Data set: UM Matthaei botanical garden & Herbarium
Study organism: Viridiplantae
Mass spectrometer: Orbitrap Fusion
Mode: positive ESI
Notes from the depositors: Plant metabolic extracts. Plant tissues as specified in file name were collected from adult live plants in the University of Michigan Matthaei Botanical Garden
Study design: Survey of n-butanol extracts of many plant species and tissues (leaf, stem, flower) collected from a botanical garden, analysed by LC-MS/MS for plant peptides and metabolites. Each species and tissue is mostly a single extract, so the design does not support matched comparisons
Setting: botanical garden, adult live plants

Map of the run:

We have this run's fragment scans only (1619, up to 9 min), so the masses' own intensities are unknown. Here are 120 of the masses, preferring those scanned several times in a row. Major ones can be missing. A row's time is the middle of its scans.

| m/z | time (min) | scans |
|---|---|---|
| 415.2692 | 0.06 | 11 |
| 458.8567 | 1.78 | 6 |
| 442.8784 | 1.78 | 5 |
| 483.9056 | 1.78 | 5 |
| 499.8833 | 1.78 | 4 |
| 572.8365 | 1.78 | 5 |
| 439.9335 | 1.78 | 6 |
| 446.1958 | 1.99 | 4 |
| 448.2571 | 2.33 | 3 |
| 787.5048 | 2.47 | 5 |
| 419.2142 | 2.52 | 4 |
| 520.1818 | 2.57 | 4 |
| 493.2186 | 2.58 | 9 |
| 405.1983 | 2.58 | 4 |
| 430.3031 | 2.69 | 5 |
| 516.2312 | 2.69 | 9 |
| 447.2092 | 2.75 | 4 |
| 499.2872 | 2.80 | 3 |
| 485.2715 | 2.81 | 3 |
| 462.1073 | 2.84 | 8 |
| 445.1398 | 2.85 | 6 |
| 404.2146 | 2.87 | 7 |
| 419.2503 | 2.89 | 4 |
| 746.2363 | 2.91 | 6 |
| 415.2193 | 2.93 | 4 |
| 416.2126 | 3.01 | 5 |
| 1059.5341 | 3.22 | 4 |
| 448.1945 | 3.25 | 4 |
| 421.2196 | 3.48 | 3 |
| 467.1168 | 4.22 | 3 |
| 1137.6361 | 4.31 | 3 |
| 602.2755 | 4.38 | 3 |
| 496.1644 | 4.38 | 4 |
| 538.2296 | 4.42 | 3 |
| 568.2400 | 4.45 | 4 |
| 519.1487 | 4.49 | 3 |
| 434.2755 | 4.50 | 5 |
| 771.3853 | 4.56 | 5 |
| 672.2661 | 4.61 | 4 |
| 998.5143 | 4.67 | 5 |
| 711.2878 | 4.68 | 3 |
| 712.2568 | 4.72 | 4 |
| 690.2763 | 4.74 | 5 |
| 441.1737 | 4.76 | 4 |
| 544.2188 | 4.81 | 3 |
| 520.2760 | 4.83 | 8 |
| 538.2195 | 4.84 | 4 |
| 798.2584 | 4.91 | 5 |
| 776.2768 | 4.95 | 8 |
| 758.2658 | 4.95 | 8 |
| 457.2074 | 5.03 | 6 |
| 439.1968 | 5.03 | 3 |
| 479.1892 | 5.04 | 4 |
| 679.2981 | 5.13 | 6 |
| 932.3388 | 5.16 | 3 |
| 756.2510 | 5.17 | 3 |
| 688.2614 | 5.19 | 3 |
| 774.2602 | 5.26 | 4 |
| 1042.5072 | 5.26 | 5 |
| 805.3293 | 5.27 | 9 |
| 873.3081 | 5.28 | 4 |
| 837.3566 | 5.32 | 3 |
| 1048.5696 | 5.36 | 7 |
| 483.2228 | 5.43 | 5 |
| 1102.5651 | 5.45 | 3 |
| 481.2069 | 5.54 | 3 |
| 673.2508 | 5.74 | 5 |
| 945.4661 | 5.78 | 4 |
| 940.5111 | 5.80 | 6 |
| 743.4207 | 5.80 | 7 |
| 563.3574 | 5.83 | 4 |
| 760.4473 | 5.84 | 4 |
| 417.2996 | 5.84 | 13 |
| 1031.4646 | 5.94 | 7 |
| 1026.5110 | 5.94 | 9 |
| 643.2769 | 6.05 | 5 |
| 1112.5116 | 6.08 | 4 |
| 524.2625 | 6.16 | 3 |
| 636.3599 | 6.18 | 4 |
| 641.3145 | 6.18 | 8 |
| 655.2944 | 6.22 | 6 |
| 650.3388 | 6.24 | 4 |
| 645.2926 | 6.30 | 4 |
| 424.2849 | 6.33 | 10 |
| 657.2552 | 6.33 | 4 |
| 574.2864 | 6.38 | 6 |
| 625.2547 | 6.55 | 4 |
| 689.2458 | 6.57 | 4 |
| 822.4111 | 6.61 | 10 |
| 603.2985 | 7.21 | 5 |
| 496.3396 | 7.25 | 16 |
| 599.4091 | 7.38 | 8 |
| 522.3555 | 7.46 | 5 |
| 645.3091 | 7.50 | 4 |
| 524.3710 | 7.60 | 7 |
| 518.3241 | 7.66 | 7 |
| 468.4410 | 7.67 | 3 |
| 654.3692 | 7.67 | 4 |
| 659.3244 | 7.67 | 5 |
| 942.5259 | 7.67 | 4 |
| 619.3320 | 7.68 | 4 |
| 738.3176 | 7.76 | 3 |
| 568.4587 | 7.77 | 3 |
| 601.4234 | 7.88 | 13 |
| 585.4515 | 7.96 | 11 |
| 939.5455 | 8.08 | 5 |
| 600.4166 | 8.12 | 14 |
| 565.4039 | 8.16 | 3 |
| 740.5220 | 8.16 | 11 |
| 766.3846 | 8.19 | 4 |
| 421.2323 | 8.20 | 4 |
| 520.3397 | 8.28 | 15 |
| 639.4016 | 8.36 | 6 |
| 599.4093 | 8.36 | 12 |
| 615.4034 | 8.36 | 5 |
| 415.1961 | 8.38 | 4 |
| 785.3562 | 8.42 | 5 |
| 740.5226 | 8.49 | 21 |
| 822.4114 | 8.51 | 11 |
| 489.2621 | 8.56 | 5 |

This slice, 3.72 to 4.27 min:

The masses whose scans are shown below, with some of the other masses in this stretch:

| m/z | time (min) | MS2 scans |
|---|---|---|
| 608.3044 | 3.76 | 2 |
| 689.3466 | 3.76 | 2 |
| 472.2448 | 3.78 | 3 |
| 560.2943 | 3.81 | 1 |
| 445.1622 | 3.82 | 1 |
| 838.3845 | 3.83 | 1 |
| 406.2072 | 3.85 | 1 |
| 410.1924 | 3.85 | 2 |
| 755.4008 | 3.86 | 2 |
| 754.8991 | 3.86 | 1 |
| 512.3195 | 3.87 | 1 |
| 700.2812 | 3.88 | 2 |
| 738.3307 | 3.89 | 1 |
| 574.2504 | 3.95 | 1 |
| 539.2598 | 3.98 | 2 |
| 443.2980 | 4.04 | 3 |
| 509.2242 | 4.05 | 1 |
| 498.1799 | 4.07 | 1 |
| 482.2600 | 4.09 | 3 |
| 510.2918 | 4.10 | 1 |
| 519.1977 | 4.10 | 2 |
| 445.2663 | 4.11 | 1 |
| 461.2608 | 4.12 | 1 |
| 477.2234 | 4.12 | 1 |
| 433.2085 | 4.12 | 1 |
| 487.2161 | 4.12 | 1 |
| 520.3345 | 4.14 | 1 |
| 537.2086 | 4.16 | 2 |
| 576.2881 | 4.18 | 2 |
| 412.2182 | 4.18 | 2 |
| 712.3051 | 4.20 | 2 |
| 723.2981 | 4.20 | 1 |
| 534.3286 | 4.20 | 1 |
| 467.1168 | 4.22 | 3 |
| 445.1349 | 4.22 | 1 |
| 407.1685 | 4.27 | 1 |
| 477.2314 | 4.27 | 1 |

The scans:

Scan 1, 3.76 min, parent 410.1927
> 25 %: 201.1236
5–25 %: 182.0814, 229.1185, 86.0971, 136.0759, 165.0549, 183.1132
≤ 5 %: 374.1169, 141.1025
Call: Tentatively Asp-Ile-Tyr, CCC(C)C(NC(=O)C(N)CC(=O)O)C(=O)NC(Cc1ccc(O)cc1)C(=O)O or a related isomer (C19H27N3O7, [M+H]+). (p = 0.52). Likely class: Polypeptides.
Ranked candidates for C19H27N3O7 [M+H]+: Asp-Ile-Tyr, CCC(C)C(NC(=O)C(N)CC(=O)O)C(=O)NC(Cc1ccc(O)cc1)C(=O)O 0.32; Asp-Leu-Tyr, CC(C)CC(NC(=O)C(N)CC(=O)O)C(=O)NC(Cc1ccc(O)cc1)C(=O)O 0.08; other 0.60
Fragment ions: 86.0971: C5H12N+; 136.0759: C8H10NO+; 165.0549: C9H9O3+; 182.0814: C9H12NO3+; 183.1132: C9H15N2O2+; 201.1236: C9H17N2O3+; 229.1185: C10H17N2O4+

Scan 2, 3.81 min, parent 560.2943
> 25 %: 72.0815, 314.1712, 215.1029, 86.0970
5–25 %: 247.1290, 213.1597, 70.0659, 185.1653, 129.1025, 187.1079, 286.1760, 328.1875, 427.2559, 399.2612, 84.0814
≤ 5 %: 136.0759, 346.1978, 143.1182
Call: Low-mass fragments fit 129.1025 C6H13N2O+, 86.0970 C5H12N+, 84.0814 C5H10N+, 72.0815 C4H10N+, 70.0659 C4H8N+. Often a marker: 86.0970 (leucine or isoleucine immonium); isomers are possible.

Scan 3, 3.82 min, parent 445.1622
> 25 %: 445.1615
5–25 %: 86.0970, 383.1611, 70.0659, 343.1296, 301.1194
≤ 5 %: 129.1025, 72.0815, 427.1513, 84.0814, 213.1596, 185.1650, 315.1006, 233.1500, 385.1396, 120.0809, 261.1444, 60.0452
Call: C17H30N2NaO8S+; most likely C17H30N2O8S as [M+Na]+. No structure assigned. Another ion of the same compound would help confirm this. (p = 0.79).
Fragment ions: 60.0452: C2H6NO+; 70.0659: C4H8N+; 72.0815: C4H10N+; 84.0814: C5H10N+; 86.0970: C5H12N+; 120.0809: C8H10N+; 129.1025: C6H13N2O+; 185.1650: C10H21N2O+; 213.1596: C11H21N2O2+; 233.1500: C10H21N2O4+; 261.1444: C11H21N2O5+; 315.1006: C13H19N2O5S+; 343.1296: C13H24N2NaO5S+; 383.1611: C16H28N2NaO5S+; 385.1396: C15H26N2NaO6S+; 427.1513: C17H28N2NaO7S+; 445.1615: C17H30N2NaO8S+ (precursor)

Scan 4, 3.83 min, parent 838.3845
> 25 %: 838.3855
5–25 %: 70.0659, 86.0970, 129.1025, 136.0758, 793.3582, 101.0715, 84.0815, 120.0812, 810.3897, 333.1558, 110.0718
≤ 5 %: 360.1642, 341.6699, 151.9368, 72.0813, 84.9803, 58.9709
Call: Losses from the precursor: CO to 810.3897. Low-mass fragments fit 136.0758 C8H10NO+, 129.1025 C6H13N2O+, 120.0812 C8H10N+, 101.0715 C4H9N2O+, 86.0970 C5H12N+, 84.0815 C5H10N+, 72.0813 C4H10N+, 70.0659 C4H8N+. Often a marker: 136.0758 (tyrosine immonium), 120.0812 (phenylalanine immonium), 86.0970 (leucine or isoleucine immonium); isomers are possible.

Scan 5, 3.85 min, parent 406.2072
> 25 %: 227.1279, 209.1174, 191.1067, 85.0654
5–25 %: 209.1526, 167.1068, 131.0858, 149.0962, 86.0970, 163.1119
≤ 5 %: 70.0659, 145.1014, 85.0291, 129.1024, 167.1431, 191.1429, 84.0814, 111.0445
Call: Composition C18H32NO9+; not identified further. (p = 1.00). Likely class: Fatty Acyls.
Fragment ions: 85.0654: C5H9O+; 131.0858: C10H11+; 149.0962: C10H13O+; 163.1119: C11H15O+; 167.1068: C10H15O2+; 191.1067: C12H15O2+; 209.1174: C12H17O3+; 227.1279: C12H19O4+

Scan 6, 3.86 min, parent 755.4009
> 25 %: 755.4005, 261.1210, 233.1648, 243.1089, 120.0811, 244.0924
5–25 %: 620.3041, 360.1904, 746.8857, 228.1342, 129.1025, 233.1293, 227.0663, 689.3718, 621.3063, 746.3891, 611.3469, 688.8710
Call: Low-mass fragments fit 129.1025 C6H13N2O+, 120.0811 C8H10N+. Often a marker: 120.0811 (phenylalanine immonium); isomers are possible.

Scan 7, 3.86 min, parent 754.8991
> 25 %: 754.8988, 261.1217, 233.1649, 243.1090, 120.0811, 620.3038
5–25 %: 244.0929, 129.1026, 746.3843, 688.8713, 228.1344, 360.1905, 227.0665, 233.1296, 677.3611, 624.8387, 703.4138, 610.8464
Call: Low-mass fragments fit 129.1026 C6H13N2O+, 120.0811 C8H10N+. Often a marker: 120.0811 (phenylalanine immonium); isomers are possible.

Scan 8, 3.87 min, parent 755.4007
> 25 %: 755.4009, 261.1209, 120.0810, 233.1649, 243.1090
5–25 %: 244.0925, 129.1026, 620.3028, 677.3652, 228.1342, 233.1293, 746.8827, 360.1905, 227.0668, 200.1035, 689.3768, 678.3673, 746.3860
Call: Low-mass fragments fit 129.1026 C6H13N2O+, 120.0810 C8H10N+. Often a marker: 120.0810 (phenylalanine immonium); isomers are possible.

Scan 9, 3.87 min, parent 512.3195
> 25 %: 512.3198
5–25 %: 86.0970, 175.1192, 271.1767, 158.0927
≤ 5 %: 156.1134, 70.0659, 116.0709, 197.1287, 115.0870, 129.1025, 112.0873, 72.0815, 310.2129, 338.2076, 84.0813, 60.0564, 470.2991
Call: C23H42N7O6+; most likely C23H41N7O6 as [M+H]+. No structure assigned. (p = 0.86). Likely class: Polypeptides.
Fragment ions: 70.0659: C4H8N+; 72.0815: C4H10N+; 84.0813: C5H10N+; 86.0970: C5H12N+; 112.0873: C5H10N3+; 115.0870: C5H11N2O+; 116.0709: C5H10NO2+; 129.1025: C6H13N2O+; 156.1134: C7H14N3O+; 158.0927: C6H12N3O2+; 175.1192: C6H15N4O2+; 197.1287: C10H17N2O2+; 271.1767: C12H23N4O3+; 310.2129: C16H28N3O3+; 338.2076: C17H28N3O4+; 512.3198: C23H42N7O6+ (precursor)

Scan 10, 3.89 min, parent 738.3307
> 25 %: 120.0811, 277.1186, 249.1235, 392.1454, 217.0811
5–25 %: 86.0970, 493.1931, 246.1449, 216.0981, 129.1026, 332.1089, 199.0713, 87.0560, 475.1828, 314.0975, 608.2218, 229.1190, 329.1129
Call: Tentative formulas, best first: C32H48N7O13+, score 0.24; C43H49ClN3O6+, score 0.09. Low-mass fragments fit 129.1026 C6H13N2O+, 120.0811 C8H10N+, 87.0560 C3H7N2O+, 86.0970 C5H12N+. Often a marker: 120.0811 (phenylalanine immonium), 86.0970 (leucine or isoleucine immonium); isomers are possible.

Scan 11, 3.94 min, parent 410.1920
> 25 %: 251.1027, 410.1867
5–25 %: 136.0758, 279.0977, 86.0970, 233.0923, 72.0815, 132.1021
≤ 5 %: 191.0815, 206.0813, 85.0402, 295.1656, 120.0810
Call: C19H28N3O7+; most likely C19H27N3O7 as [M+H]+. No structure assigned. (p = 0.99). Likely class: Polypeptides.
Ranked candidates for C19H27N3O7 [M+H]+: Asp-Tyr-Leu, CC(C)CC(NC(=O)C(Cc1ccc(O)cc1)NC(=O)C(N)CC(=O)O)C(=O)O 0.27; Asp-Tyr-Ile, CCC(C)C(NC(=O)C(Cc1ccc(O)cc1)NC(=O)C(N)CC(=O)O)C(=O)O 0.17; other 0.56
Fragment ions: 72.0815: C4H10N+; 86.0970: C5H12N+; 132.1021: C6H14NO2+; 136.0758: C8H10NO+; 191.0815: C10H11N2O2+; 233.0923: C12H13N2O3+; 251.1027: C12H15N2O4+; 279.0977: C13H15N2O5+

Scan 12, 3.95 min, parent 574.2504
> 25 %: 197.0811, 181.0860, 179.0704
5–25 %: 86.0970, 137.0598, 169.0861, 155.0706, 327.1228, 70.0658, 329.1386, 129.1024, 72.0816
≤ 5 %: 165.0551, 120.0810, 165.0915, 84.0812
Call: C26H40NO13+; most likely C26H36O13 as [M+NH4]+. No structure assigned. (p = 0.98).
Fragment ions: 137.0598: C8H9O2+; 155.0706: C8H11O3+; 169.0861: C9H13O3+; 179.0704: C10H11O3+; 181.0860: C10H13O3+; 197.0811: C10H13O4+

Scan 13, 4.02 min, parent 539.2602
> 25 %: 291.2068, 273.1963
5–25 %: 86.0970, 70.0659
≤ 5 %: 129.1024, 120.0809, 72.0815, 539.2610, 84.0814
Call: Tentative formulas, best first: C26H39N2O10+, score 0.55. Assuming C26H39N2O10+: assigned product ions: 291.2068 C17H27N2O2+, 273.1963 C17H25N2O+, 129.1024 C6H13N2O+, 120.0809 C8H10N+, 86.0970 C5H12N+, 70.0659 C4H8N+.

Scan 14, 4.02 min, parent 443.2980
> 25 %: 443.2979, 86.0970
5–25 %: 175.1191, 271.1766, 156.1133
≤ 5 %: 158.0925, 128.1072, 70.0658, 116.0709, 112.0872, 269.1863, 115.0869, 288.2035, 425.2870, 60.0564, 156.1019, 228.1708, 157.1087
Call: C20H39N6O5+; most likely C20H38N6O5 as [M+H]+. No structure assigned. (p = 0.98).
Fragment ions: 70.0658: C4H8N+; 86.0970: C5H12N+; 112.0872: C5H10N3+; 115.0869: C5H11N2O+; 116.0709: C5H10NO2+; 128.1072: C7H14NO+; 156.1019: C8H14NO2+; 156.1133: C7H14N3O+; 158.0925: C6H12N3O2+; 175.1191: C6H15N4O2+; 269.1863: C14H25N2O3+; 271.1766: C12H23N4O3+; 288.2035: C12H26N5O3+; 425.2870: C20H37N6O4+; 443.2979: C20H39N6O5+ (precursor)

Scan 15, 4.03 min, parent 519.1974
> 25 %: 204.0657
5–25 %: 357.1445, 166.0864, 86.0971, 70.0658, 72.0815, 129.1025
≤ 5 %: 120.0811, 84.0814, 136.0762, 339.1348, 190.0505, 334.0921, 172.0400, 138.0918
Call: Tentative formulas, best first: C25H31N2O10+, score 0.45. Losses from the precursor: C6H10O5 to 357.1445. Low-mass fragments fit 129.1025 C6H13N2O+, 86.0971 C5H12N+, 72.0815 C4H10N+, 70.0658 C4H8N+.

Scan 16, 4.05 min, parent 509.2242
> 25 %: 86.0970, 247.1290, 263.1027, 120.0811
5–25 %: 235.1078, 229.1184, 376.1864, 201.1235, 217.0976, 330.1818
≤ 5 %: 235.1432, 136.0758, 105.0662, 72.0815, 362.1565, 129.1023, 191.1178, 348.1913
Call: C23H33N4O9+; most likely C23H32N4O9 as [M+H]+. No structure assigned. (p = 1.00). Likely class: Polypeptides.
Ranked candidates for C23H32N4O9 [M+H]+: CC(C)CC(NC(=O)C(CC(=O)O)NC(=O)C(N)Cc1ccccc1)C(=O)NC(CC(=O)O)C(=O)O (in silico) 0.19; CCC(C)C(NC(=O)C(CC(=O)O)NC(=O)C(N)Cc1ccccc1)C(=O)NC(CC(=O)O)C(=O)O (in silico) 0.04; other 0.77
Fragment ions: 86.0970: C5H12N+; 120.0811: C8H10N+; 136.0758: C8H10NO+; 201.1235: C9H17N2O3+; 217.0976: C12H13N2O2+; 229.1184: C10H17N2O4+; 235.1078: C12H15N2O3+; 247.1290: C10H19N2O5+; 263.1027: C13H15N2O4+; 330.1818: C18H24N3O3+; 376.1864: C19H26N3O5+

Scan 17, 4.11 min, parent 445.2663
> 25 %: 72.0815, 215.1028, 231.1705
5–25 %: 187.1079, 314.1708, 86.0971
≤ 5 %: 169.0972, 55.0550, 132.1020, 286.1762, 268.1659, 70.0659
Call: C20H37N4O7+; most likely C20H36N4O7 as [M+H]+. No structure assigned. (p = 1.00).
Fragment ions: 72.0815: C4H10N+; 86.0971: C5H12N+; 187.1079: C8H15N2O3+; 215.1028: C9H15N2O4+; 231.1705: C11H23N2O3+; 314.1708: C14H24N3O5+

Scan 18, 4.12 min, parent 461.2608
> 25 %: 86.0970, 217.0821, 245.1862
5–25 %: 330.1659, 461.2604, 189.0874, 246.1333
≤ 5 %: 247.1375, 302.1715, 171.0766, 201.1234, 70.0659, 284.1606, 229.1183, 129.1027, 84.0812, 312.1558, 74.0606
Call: C20H37N4O8+; most likely C20H36N4O8 as [M+H]+. No structure assigned. (p = 0.98). Likely class: Polypeptides.
Fragment ions: 86.0970: C5H12N+; 189.0874: C7H13N2O4+; 217.0821: C8H13N2O5+; 245.1862: C12H25N2O3+; 246.1333: C11H20NO5+; 302.1715: C13H24N3O5+; 330.1659: C14H24N3O6+; 461.2604: C20H37N4O8+ (precursor)

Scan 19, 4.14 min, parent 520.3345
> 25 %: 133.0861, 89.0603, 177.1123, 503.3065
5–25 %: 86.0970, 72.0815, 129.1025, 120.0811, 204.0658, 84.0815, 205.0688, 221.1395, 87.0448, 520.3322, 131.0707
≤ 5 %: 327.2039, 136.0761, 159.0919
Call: Composition C22H50NO12+; not identified further. (p = 0.98). Likely class: Organooxygen compounds.
Fragment ions: 87.0448: C4H7O2+; 89.0603: C4H9O2+; 131.0707: C6H11O3+; 133.0861: C6H13O3+; 177.1123: C8H17O4+; 204.0658: C11H10NO3+; 221.1395: C10H21O5+; 503.3065: C22H47O12+; 520.3322: C22H50NO12+ (precursor)

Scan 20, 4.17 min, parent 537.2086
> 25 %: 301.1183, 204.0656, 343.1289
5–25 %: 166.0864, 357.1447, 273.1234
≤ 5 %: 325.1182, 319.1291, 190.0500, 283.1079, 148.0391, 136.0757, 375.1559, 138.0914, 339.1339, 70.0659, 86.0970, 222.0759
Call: C25H33N2O11+; most likely C25H32N2O11 as [M+H]+. No structure assigned. (p = 0.70).
Fragment ions: 166.0864: C9H12NO2+; 190.0500: C10H8NO3+; 204.0656: C11H10NO3+; 273.1234: C15H17N2O3+; 283.1079: C16H15N2O3+; 301.1183: C16H17N2O4+; 319.1291: C16H19N2O5+; 325.1182: C18H17N2O4+; 343.1289: C18H19N2O5+; 357.1447: C19H21N2O5+

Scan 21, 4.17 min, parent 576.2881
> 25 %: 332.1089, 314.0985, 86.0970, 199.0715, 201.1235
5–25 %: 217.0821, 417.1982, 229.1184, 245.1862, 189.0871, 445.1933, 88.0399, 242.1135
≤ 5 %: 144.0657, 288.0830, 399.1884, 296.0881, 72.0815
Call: C24H42N5O11+; most likely C24H41N5O11 as [M+H]+. No structure assigned. (p = 0.99). Likely class: Polypeptides.
Fragment ions: 86.0970: C5H12N+; 88.0399: C3H6NO2+; 144.0657: C6H10NO3+; 189.0871: C7H13N2O4+; 199.0715: C8H11N2O4+; 201.1235: C9H17N2O3+; 217.0821: C8H13N2O5+; 229.1184: C10H17N2O4+; 242.1135: C10H16N3O4+; 245.1862: C12H25N2O3+; 314.0985: C12H16N3O7+; 332.1089: C12H18N3O8+; 417.1982: C17H29N4O8+; 445.1933: C18H29N4O9+

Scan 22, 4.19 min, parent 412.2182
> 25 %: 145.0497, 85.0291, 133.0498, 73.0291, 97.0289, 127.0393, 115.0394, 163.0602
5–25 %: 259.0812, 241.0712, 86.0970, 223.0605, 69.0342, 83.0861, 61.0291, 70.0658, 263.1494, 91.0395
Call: Composition C17H34NO10+; not identified further. (p = 1.00). Likely class: Fatty Acyls.
Fragment ions: 61.0291: C2H5O2+; 69.0342: C4H5O+; 73.0291: C3H5O2+; 83.0861: C6H11+; 85.0291: C4H5O2+; 91.0395: C3H7O3+; 97.0289: C5H5O2+; 115.0394: C5H7O3+; 127.0393: C6H7O3+; 133.0498: C5H9O4+; 145.0497: C6H9O4+; 163.0602: C6H11O5+; 223.0605: C11H11O5+; 263.1494: C12H23O6+

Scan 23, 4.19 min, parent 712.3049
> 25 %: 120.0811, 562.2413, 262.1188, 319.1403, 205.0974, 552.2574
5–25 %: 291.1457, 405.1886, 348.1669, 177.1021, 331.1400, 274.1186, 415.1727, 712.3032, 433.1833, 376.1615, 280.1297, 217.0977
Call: C32H42N9O10+; most likely C32H41N9O10 as [M+H]+. No structure assigned. (p = 0.92). Likely class: Polypeptides.
Fragment ions: 120.0811: C8H10N+; 177.1021: C10H13N2O+; 205.0974: C11H13N2O2+; 217.0977: C12H13N2O2+; 262.1188: C13H16N3O3+; 274.1186: C14H16N3O3+; 280.1297: C13H18N3O4+; 291.1457: C14H19N4O3+; 712.3032: C32H42N9O10+ (precursor)

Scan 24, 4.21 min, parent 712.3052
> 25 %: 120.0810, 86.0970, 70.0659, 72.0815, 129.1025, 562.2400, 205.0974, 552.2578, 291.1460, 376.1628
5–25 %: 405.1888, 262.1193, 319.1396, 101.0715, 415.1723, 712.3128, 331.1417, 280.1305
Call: C32H42N9O10+; most likely C32H41N9O10 as [M+H]+. No structure assigned. (p = 0.90). Likely class: Polypeptides. A better scan would help confirm this.
Fragment ions: 70.0659: C4H8N+; 72.0815: C4H10N+; 86.0970: C5H12N+; 101.0715: C4H9N2O+; 120.0810: C8H10N+; 129.1025: C6H13N2O+; 205.0974: C11H13N2O2+; 262.1193: C13H16N3O3+; 291.1460: C14H19N4O3+; 712.3128: C32H42N9O10+ (precursor)

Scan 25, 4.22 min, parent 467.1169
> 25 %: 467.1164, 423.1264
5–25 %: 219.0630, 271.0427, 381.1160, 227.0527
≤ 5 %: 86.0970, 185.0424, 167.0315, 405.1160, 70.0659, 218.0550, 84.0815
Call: C19H24NaO12+; most likely C19H24O12 as [M+Na]+. No structure assigned. (p = 0.96). Likely class: Organooxygen compounds.
Fragment ions: 167.0315: C6H8NaO4+; 185.0424: C6H10NaO5+; 219.0630: C10H12NaO4+; 227.0527: C8H12NaO6+; 271.0427: C9H12NaO8+; 381.1160: C16H22NaO9+; 423.1264: C18H24NaO10+; 467.1164: C19H24NaO12+ (precursor)

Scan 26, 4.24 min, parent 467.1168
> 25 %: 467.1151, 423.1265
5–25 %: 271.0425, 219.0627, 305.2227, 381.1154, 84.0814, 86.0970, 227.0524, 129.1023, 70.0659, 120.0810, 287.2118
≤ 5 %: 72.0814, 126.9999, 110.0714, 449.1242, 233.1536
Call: Losses from the precursor: CO2 to 423.1265. Low-mass fragments fit 129.1023 C6H13N2O+, 120.0810 C8H10N+, 110.0714 C5H8N3+, 86.0970 C5H12N+, 84.0814 C5H10N+, 72.0814 C4H10N+, 70.0659 C4H8N+. Often a marker: 120.0810 (phenylalanine immonium), 86.0970 (leucine or isoleucine immonium), 84.0814 (lysine or pipecolate immonium); isomers are possible.

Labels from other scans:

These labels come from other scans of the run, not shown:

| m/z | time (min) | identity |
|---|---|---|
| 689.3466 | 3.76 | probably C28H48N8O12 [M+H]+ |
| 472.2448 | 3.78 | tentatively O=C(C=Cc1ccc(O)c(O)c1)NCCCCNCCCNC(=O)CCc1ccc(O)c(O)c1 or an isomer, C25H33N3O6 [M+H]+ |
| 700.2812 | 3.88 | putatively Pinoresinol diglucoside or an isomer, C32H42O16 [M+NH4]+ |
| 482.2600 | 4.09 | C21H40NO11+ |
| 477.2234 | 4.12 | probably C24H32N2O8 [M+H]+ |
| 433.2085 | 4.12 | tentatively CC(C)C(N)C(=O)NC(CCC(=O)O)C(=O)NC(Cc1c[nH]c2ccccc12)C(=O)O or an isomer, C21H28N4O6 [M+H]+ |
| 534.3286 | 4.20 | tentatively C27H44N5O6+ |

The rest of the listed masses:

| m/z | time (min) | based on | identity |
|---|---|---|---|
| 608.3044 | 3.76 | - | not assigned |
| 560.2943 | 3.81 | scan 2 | not assigned |
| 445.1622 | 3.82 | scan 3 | probably C17H30N2O8S [M+Na]+ |
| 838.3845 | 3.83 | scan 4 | not assigned |
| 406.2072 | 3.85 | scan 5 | C18H32NO9+ |
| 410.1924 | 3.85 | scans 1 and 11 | tentatively Asp-Ile-Tyr or an isomer, C19H27N3O7 [M+H]+ |
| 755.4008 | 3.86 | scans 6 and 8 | not assigned |
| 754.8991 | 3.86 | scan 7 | not assigned |
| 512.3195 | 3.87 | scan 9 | probably C23H41N7O6 [M+H]+ |
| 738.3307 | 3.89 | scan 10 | not assigned |
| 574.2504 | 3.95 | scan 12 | probably C26H36O13 [M+NH4]+ |
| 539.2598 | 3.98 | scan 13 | not assigned |
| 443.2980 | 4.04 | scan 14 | probably C20H38N6O5 [M+H]+ |
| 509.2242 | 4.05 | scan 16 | probably C23H32N4O9 [M+H]+ |
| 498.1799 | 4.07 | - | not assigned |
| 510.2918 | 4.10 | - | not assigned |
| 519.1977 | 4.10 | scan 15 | not assigned |
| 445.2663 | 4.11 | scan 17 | probably C20H36N4O7 [M+H]+ |
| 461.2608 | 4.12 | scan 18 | probably C20H36N4O8 [M+H]+ |
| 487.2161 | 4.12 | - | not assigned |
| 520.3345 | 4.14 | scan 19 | C22H50NO12+ |
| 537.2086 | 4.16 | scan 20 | probably C25H32N2O11 [M+H]+ |
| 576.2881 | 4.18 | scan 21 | probably C24H41N5O11 [M+H]+ |
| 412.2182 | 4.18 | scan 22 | C17H34NO10+ |
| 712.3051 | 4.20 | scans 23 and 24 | probably C32H41N9O10 [M+H]+ |
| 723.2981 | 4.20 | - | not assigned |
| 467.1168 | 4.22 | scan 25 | probably C19H24O12 [M+Na]+ |
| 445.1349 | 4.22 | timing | probably [M+H]+ of the molecule that gives 467.1168 (C19H24O12) |
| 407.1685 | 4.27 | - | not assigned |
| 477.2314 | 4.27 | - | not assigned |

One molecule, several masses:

- At 4.22 min, 2 masses probably come from one molecule, C19H24O12: 467.1168 [M+Na]+ and 445.1349 [M+H]+.